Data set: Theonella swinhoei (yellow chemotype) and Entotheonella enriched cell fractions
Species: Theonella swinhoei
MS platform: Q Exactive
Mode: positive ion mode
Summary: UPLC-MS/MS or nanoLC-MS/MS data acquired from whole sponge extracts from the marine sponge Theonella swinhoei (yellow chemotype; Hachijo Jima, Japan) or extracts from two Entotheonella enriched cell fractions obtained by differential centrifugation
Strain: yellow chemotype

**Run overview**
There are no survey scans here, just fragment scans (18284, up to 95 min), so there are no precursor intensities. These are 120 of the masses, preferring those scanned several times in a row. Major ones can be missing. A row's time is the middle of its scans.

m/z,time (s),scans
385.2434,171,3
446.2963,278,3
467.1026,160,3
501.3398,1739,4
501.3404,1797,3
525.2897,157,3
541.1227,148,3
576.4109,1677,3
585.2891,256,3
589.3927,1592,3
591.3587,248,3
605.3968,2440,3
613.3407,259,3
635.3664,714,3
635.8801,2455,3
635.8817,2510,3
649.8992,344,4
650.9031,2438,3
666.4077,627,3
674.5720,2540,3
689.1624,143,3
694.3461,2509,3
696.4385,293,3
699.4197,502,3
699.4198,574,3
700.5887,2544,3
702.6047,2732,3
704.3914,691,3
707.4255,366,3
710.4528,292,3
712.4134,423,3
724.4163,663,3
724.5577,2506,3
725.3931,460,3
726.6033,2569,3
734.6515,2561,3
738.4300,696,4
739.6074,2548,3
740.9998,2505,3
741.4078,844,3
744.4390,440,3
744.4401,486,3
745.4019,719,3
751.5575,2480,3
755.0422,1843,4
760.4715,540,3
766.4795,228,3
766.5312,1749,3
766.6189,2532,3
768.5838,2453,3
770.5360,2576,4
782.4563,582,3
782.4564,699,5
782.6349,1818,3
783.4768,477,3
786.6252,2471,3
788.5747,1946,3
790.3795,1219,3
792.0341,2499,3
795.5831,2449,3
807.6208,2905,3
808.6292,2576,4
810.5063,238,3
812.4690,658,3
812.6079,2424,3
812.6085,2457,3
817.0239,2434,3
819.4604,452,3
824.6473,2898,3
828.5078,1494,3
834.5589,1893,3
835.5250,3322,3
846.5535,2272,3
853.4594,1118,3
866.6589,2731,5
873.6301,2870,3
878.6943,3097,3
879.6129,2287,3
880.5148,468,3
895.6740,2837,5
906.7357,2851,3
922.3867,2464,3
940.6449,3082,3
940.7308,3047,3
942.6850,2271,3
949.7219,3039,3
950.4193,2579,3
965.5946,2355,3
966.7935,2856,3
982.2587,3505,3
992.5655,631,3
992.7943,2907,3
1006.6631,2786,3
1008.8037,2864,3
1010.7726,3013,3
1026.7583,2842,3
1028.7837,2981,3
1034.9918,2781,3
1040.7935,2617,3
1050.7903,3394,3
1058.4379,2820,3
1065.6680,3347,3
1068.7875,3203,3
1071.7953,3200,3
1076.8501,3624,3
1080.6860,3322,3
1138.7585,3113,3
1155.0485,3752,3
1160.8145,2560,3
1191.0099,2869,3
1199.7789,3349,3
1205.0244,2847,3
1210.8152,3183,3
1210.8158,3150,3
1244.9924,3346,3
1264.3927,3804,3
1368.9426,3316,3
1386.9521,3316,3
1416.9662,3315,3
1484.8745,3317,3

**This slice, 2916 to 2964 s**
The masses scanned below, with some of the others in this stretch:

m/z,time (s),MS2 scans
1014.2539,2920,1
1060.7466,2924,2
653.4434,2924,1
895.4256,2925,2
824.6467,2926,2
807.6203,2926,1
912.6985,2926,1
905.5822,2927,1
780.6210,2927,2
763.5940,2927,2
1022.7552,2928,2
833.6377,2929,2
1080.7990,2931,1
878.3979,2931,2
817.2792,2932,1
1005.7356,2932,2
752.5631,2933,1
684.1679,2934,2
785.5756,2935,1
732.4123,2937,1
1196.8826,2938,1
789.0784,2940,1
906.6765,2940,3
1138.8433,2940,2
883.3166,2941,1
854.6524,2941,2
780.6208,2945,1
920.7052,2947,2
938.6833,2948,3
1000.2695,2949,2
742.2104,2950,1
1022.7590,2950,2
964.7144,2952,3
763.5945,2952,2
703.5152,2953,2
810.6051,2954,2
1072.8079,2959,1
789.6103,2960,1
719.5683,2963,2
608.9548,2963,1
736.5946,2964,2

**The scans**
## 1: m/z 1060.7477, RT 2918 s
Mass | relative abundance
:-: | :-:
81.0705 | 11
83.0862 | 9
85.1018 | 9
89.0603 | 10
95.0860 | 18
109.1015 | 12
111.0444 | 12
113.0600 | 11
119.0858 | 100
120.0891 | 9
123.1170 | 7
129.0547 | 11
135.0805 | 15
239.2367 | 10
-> Small ions: 89.0603 C4H9O2+, 85.1018 C6H13+, 83.0862 C6H11+, 81.0705 C6H9+.

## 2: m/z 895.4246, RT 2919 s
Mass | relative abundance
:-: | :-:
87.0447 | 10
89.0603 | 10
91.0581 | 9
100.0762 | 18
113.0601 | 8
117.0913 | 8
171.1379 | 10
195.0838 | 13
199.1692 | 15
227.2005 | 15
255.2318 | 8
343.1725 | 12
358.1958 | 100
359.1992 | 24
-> Small ions: 89.0603 C4H9O2+, 87.0447 C4H7O2+.

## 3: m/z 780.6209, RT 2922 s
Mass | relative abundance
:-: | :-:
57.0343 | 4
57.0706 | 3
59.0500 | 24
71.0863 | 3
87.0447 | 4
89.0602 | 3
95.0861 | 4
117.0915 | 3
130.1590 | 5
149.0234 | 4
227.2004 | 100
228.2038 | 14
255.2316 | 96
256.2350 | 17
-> C42H86NO11+; most likely C42H82O11 as [M+NH4]+. No structure assigned. A better scan would help confirm this. Confidence 0.79.
Ranked candidates for C42H82O11 [M+NH4]+:
  15% CCCCCCCCCCCCCC(=O)OCCOCCOCCOCCOCCOCCOCCOCCOC(=O)CCCCCCCCCCC (in silico)
  85% none of these
Peak formulas, by exact mass:
  57.0343 C3H5O+
  59.0500 C3H7O+
  87.0447 C4H7O2+
  227.2004 C14H27O2+
  255.2316 C16H31O2+

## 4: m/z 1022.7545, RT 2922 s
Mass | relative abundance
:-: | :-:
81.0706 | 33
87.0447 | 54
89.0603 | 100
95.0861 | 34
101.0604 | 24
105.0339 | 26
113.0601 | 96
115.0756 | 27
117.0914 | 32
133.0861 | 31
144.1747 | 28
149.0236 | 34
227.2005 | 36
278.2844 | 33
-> Ion formula probably C51H108NO18+. The call may need more than this one scan. Confidence 0.57.
Peak formulas, by exact mass:
  81.0706 C6H9+
  87.0447 C4H7O2+
  89.0603 C4H9O2+
  95.0861 C7H11+
  101.0604 C5H9O2+
  105.0339 C7H5O+
  113.0601 C6H9O2+
  115.0756 C6H11O2+
  117.0914 C6H13O2+
  227.2005 C14H27O2+
  278.2844 C19H36N+

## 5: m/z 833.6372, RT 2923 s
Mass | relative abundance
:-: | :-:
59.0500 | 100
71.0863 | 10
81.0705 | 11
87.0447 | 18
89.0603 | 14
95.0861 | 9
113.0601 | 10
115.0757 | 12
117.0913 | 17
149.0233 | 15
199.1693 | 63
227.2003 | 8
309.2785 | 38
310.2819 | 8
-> Small ions: 89.0603 C4H9O2+, 87.0447 C4H7O2+, 81.0705 C6H9+, 71.0863 C5H11+, 59.0500 C3H7O+.

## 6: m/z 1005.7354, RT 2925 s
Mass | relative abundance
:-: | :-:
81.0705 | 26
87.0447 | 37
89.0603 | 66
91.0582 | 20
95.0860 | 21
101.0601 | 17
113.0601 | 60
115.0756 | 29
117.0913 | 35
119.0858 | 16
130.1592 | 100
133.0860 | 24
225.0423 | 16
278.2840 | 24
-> Small ions: 130.1592 C8H20N+, 89.0603 C4H9O2+, 87.0447 C4H7O2+, 81.0705 C6H9+.

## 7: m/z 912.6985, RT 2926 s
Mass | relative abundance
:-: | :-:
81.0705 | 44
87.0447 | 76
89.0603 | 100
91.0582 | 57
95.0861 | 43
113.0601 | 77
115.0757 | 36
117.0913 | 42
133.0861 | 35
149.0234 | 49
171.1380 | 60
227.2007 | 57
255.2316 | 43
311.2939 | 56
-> Small ions: 89.0603 C4H9O2+, 87.0447 C4H7O2+, 81.0705 C6H9+.

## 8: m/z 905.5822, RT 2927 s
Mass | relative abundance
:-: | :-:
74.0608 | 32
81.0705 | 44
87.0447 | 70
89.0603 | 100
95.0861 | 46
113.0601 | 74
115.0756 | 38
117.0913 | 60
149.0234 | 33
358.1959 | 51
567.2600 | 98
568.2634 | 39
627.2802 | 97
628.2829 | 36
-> Small ions: 89.0603 C4H9O2+, 87.0447 C4H7O2+, 81.0705 C6H9+, 74.0608 C3H8NO+.

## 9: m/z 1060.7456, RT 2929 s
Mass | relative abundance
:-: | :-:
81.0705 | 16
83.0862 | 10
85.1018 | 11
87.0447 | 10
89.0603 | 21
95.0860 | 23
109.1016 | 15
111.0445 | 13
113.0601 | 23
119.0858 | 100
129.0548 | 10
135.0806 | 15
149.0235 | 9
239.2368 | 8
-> Small ions: 89.0603 C4H9O2+, 87.0447 C4H7O2+, 85.1018 C6H13+, 83.0862 C6H11+, 81.0705 C6H9+.

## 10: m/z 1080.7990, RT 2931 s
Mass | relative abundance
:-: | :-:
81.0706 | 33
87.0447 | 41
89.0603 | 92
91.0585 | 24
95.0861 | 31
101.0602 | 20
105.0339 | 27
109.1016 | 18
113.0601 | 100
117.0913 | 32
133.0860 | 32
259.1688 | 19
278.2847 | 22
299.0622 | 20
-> Small ions: 89.0603 C4H9O2+, 87.0447 C4H7O2+, 81.0706 C6H9+.

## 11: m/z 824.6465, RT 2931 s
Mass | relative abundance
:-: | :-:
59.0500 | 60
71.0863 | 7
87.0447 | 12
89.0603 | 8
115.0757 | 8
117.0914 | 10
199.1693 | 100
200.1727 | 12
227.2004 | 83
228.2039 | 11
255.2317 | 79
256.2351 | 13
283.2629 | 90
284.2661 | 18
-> C44H90NO12+; most likely C44H86O12 as [M+NH4]+. No structure assigned. A better scan would help confirm this. Confidence 0.86.
Ranked candidates for C44H86O12 [M+NH4]+:
  17% CCCCCCCCCCCCCC(=O)OCCOCCOCCOCCOCCOCCOCCOCCOCCOC(=O)CCCCCCCCCCC (in silico)
  83% none of these
Peak formulas, by exact mass:
  59.0500 C3H7O+
  71.0863 C5H11+
  87.0447 C4H7O2+
  115.0757 C6H11O2+
  117.0914 C6H13O2+
  199.1693 C12H23O2+
  227.2004 C14H27O2+
  255.2317 C16H31O2+
  283.2629 C18H35O2+

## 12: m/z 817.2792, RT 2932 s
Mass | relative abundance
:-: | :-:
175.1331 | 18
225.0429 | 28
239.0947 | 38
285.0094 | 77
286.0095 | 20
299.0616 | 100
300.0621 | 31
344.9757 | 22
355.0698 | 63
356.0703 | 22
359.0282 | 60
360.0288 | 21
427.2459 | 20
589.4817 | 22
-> Likely siloxane background ion. Confidence 0.95.

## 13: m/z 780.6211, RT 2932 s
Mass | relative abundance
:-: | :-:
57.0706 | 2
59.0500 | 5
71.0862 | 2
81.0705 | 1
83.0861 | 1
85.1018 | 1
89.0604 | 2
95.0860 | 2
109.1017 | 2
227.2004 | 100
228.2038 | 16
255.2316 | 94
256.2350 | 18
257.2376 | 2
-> C42H86NO11+; most likely C42H82O11 as [M+NH4]+. No structure assigned. Confidence 0.94.
Ranked candidates for C42H82O11 [M+NH4]+:
  21% CCCCCCCCCCCCCC(=O)OCCOCCOCCOCCOCCOCCOCCOCCOC(=O)CCCCCCCCCCC (in silico)
  79% none of these
Peak formulas, by exact mass:
  59.0500 C3H7O+
  227.2004 C14H27O2+
  255.2316 C16H31O2+

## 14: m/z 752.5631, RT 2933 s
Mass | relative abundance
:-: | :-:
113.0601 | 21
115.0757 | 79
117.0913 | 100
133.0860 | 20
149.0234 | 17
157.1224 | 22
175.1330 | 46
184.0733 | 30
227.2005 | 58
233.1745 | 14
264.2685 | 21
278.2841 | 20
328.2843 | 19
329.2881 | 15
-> Formula candidates: C43H79NO7P+ 0.12; C43H78NO9+ 0.09.

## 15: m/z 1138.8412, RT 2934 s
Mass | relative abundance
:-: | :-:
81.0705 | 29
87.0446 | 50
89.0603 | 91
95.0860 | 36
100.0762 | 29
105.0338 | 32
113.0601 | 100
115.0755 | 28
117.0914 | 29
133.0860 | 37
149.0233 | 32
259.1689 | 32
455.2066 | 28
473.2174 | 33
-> Ion formula probably C57H120NO20+. The call may need more than this one scan. Confidence 0.64.
Peak formulas, by exact mass:
  81.0705 C6H9+
  87.0446 C4H7O2+
  89.0603 C4H9O2+
  95.0860 C7H11+
  105.0338 C7H5O+
  113.0601 C6H9O2+
  115.0755 C6H11O2+
  117.0914 C6H13O2+
  259.1689 C17H23O2+

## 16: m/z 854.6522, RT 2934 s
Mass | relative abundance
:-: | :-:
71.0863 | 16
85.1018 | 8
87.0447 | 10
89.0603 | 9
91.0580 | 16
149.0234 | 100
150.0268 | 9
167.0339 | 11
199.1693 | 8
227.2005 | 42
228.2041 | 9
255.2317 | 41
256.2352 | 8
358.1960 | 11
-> Ion formula probably C52H88NO8+. Another ion of the same compound would help confirm this. Confidence 0.69.
Peak formulas, by exact mass:
  71.0863 C5H11+
  85.1018 C6H13+
  87.0447 C4H7O2+
  167.0339 C8H7O4+
  199.1693 C12H23O2+
  227.2005 C14H27O2+
  255.2317 C16H31O2+

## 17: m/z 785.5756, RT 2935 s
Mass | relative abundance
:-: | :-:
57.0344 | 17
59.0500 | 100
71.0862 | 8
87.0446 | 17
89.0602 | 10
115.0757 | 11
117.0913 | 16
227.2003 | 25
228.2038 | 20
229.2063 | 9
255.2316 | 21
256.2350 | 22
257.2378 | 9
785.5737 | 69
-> C42H82NaO11+; most likely C42H82O11 as [M+Na]+. No structure assigned. Another ion of the same compound would help confirm this. Confidence 0.88.
Peak formulas, by exact mass:
  57.0344 C3H5O+
  59.0500 C3H7O+
  71.0862 C5H11+
  87.0446 C4H7O2+
  115.0757 C6H11O2+
  117.0913 C6H13O2+
  227.2003 C14H27O2+
  255.2316 C16H31O2+
  785.5737 C42H82NaO11+ (precursor)

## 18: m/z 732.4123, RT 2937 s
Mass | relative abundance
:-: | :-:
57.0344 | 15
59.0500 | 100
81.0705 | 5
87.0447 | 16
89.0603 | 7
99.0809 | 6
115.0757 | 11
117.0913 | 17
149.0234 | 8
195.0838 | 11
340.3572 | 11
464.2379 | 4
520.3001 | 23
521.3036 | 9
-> Small ions: 89.0603 C4H9O2+, 87.0447 C4H7O2+, 81.0705 C6H9+, 59.0500 C3H7O+, 57.0344 C3H5O+.

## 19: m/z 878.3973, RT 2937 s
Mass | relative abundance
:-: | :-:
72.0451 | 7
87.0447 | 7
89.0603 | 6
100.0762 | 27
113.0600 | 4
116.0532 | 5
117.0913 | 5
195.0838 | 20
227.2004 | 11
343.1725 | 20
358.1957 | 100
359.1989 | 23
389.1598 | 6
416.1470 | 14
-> Small ions: 89.0603 C4H9O2+, 87.0447 C4H7O2+, 72.0451 C3H6NO+.

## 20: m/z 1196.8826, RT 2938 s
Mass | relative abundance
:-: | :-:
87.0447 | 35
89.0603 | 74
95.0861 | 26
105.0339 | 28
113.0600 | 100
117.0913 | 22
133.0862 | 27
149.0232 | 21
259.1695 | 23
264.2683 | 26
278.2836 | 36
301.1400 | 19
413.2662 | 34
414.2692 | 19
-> Ion formula probably C60H126NO21+. The call may need more than this one scan. Confidence 0.57.
Peak formulas, by exact mass:
  87.0447 C4H7O2+
  89.0603 C4H9O2+
  95.0861 C7H11+
  105.0339 C7H5O+
  113.0600 C6H9O2+
  117.0913 C6H13O2+
  259.1695 C17H23O2+
  264.2683 C18H34N+
  278.2836 C19H36N+
  413.2662 C26H37O4+

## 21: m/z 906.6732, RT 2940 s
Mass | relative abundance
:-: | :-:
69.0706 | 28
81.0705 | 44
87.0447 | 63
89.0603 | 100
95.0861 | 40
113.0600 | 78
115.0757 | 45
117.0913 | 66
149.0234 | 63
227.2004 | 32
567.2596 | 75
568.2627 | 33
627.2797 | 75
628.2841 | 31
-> Small ions: 89.0603 C4H9O2+, 87.0447 C4H7O2+, 81.0705 C6H9+, 69.0706 C5H9+.

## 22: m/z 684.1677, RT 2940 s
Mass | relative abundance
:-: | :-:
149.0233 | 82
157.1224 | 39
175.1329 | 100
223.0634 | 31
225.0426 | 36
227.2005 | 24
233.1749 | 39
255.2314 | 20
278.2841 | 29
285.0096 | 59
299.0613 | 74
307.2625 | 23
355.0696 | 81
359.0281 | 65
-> Likely siloxane background ion. Confidence 0.95.

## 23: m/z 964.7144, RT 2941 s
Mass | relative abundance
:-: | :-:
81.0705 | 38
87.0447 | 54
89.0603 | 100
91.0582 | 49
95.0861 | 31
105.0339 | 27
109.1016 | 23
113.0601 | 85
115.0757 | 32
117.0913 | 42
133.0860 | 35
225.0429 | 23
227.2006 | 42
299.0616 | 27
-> Ion formula probably C48H102NO17+. The call may need more than this one scan. Confidence 0.62.
Peak formulas, by exact mass:
  81.0705 C6H9+
  87.0447 C4H7O2+
  89.0603 C4H9O2+
  95.0861 C7H11+
  105.0339 C7H5O+
  109.1016 C8H13+
  113.0601 C6H9O2+
  115.0757 C6H11O2+
  117.0913 C6H13O2+
  227.2006 C14H27O2+

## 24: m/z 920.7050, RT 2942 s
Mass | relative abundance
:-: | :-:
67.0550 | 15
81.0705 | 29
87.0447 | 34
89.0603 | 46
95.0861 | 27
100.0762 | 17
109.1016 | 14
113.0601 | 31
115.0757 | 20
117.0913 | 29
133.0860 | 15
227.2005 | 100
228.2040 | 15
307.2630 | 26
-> Small ions: 89.0603 C4H9O2+, 87.0447 C4H7O2+, 81.0705 C6H9+, 67.0550 C5H7+.

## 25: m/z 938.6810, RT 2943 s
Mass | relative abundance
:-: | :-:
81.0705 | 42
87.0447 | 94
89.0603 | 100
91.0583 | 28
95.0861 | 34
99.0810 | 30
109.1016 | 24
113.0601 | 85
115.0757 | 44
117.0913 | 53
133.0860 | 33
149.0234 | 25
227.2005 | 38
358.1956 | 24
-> Small ions: 89.0603 C4H9O2+, 87.0447 C4H7O2+, 81.0705 C6H9+.

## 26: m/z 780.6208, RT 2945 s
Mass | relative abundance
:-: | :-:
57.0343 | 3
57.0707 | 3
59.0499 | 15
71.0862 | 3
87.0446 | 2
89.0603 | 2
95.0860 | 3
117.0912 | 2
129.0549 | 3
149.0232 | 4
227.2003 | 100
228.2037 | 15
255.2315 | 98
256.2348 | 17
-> C42H86NO11+; most likely C42H82O11 as [M+NH4]+. No structure assigned. Confidence 0.94.
Ranked candidates for C42H82O11 [M+NH4]+:
  21% CCCCCCCCCCCCCC(=O)OCCOCCOCCOCCOCCOCCOCCOCCOC(=O)CCCCCCCCCCC (in silico)
  79% none of these
Peak formulas, by exact mass:
  59.0499 C3H7O+
  227.2003 C14H27O2+
  255.2315 C16H31O2+

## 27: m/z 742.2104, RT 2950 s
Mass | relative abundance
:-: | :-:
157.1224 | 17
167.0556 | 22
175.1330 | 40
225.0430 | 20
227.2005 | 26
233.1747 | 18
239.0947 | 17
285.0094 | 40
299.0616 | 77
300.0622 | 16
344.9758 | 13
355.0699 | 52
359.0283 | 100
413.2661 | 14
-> Likely siloxane background ion. Confidence 0.95.

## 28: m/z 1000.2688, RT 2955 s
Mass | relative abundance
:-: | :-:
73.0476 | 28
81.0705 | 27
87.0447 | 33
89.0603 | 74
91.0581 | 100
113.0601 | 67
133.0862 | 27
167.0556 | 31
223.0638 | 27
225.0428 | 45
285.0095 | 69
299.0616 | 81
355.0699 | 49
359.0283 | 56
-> Small ions: 89.0603 C4H9O2+, 87.0447 C4H7O2+, 81.0705 C6H9+.

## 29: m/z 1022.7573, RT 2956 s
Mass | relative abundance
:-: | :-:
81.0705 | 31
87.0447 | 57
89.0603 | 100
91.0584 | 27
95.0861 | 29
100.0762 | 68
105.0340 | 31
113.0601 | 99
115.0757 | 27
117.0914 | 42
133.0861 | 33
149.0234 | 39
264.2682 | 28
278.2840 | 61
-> Ion formula probably C51H108NO18+. The call may need more than this one scan. Confidence 0.57.
Peak formulas, by exact mass:
  81.0705 C6H9+
  87.0447 C4H7O2+
  89.0603 C4H9O2+
  95.0861 C7H11+
  105.0340 C7H5O+
  113.0601 C6H9O2+
  115.0757 C6H11O2+
  117.0914 C6H13O2+
  264.2682 C18H34N+
  278.2840 C19H36N+

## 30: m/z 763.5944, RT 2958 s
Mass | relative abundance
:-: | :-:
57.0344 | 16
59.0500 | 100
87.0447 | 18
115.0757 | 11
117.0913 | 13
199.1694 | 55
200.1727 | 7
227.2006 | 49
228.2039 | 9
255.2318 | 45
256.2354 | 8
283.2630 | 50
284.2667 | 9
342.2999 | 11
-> Ion formula probably C42H83O11+. Another ion of the same compound would help confirm this. Confidence 0.66.
Peak formulas, by exact mass:
  57.0344 C3H5O+
  59.0500 C3H7O+
  87.0447 C4H7O2+
  115.0757 C6H11O2+
  117.0913 C6H13O2+
  199.1694 C12H23O2+
  227.2006 C14H27O2+
  255.2318 C16H31O2+
  283.2630 C18H35O2+

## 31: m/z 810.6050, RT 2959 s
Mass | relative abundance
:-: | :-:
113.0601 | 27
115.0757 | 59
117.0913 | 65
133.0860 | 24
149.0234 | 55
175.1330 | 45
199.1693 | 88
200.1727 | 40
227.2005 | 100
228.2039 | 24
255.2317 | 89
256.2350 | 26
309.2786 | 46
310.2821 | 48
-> Ion formula probably C46H85NO8P+. The call may need more than this one scan. Confidence 0.66.
Peak formulas, by exact mass:
  113.0601 C6H9O2+
  115.0757 C6H11O2+
  117.0913 C6H13O2+
  175.1330 C9H19O3+
  199.1693 C12H23O2+
  227.2005 C14H27O2+
  255.2317 C16H31O2+
  309.2786 C20H37O2+

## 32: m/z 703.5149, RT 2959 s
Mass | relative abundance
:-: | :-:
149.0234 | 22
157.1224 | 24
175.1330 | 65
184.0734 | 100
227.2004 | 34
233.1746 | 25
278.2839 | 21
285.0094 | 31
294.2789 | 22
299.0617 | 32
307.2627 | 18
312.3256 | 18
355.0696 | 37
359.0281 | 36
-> Likely siloxane background ion. Confidence 0.95.

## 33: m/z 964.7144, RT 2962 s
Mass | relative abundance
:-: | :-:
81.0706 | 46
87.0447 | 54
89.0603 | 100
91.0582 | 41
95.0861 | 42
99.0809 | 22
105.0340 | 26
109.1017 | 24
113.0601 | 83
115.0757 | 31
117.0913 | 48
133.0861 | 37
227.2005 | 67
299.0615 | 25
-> Ion formula probably C48H102NO17+. The call may need more than this one scan. Confidence 0.62.
Peak formulas, by exact mass:
  81.0706 C6H9+
  87.0447 C4H7O2+
  89.0603 C4H9O2+
  95.0861 C7H11+
  99.0809 C6H11O+
  105.0340 C7H5O+
  109.1017 C8H13+
  113.0601 C6H9O2+
  115.0757 C6H11O2+
  117.0913 C6H13O2+
  227.2005 C14H27O2+

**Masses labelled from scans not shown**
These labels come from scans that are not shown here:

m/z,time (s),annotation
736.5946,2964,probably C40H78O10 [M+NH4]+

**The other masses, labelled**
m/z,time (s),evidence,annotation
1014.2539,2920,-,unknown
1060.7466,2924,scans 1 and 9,unknown
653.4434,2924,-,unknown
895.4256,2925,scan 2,unknown
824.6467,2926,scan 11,probably C44H86O12 [M+NH4]+
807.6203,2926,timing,probably [M+H]+ of the molecule that gives 824.6467 (C44H86O12)
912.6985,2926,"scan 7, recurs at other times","unknown (perhaps background, or a peak's tail)"
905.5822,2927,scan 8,unknown
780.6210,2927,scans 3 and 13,probably C42H82O11 [M+NH4]+
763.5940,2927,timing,probably [M+H]+ of the molecule that gives 780.6210 (C42H82O11)
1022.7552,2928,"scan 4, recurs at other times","tentatively C51H108NO18+ (perhaps background, or a peak's tail)"
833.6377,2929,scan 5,unknown
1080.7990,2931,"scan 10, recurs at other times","unknown (perhaps background, or a peak's tail)"
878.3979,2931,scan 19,unknown
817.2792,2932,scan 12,probably a siloxane background ion
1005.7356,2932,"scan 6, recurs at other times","unknown (perhaps background, or a peak's tail)"
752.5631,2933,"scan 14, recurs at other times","unknown (perhaps background, or a peak's tail)"
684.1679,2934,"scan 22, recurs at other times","probably a siloxane background ion (perhaps background, or a peak's tail)"
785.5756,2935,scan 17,probably C42H82O11 [M+Na]+
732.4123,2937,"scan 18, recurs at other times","unknown (perhaps background, or a peak's tail)"
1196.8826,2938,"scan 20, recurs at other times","tentatively C60H126NO21+ (perhaps background, or a peak's tail)"
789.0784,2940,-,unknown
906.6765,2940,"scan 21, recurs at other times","unknown (perhaps background, or a peak's tail)"
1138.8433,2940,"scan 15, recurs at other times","tentatively C57H120NO20+ (perhaps background, or a peak's tail)"
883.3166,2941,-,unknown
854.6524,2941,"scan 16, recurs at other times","tentatively C52H88NO8+ (perhaps background, or a peak's tail)"
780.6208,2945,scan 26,probably C42H82O11 [M+NH4]+
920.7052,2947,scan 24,unknown
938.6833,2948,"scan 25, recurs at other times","unknown (perhaps background, or a peak's tail)"
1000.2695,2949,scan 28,unknown
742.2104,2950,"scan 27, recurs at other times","probably a siloxane background ion (perhaps background, or a peak's tail)"
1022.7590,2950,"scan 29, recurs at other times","tentatively C51H108NO18+ (perhaps background, or a peak's tail)"
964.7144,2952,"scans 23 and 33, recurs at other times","tentatively C48H102NO17+ (perhaps background, or a peak's tail)"
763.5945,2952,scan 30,"tentatively C42H83O11+, in a PEG-type series, so probably a contaminant"
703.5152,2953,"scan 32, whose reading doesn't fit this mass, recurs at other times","unknown (perhaps background, or a peak's tail)"
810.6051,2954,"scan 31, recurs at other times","tentatively C46H85NO8P+ (perhaps background, or a peak's tail)"
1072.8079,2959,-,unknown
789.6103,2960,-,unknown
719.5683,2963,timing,probably [M+H]+ of the molecule that gives 736.5946 (C40H78O10)
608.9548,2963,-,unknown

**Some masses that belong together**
- At 2926 s, 2 masses probably come from one molecule, C44H86O12: 824.6467 [M+NH4]+ and 807.6203 [M+H]+.
- At 2927 s, 2 masses probably come from one molecule, C42H82O11: 780.6210 [M+NH4]+ and 763.5940 [M+H]+.
- At 2964 s, 2 masses probably come from one molecule, C40H78O10: 736.5946 [M+NH4]+ and 719.5683 [M+H]+.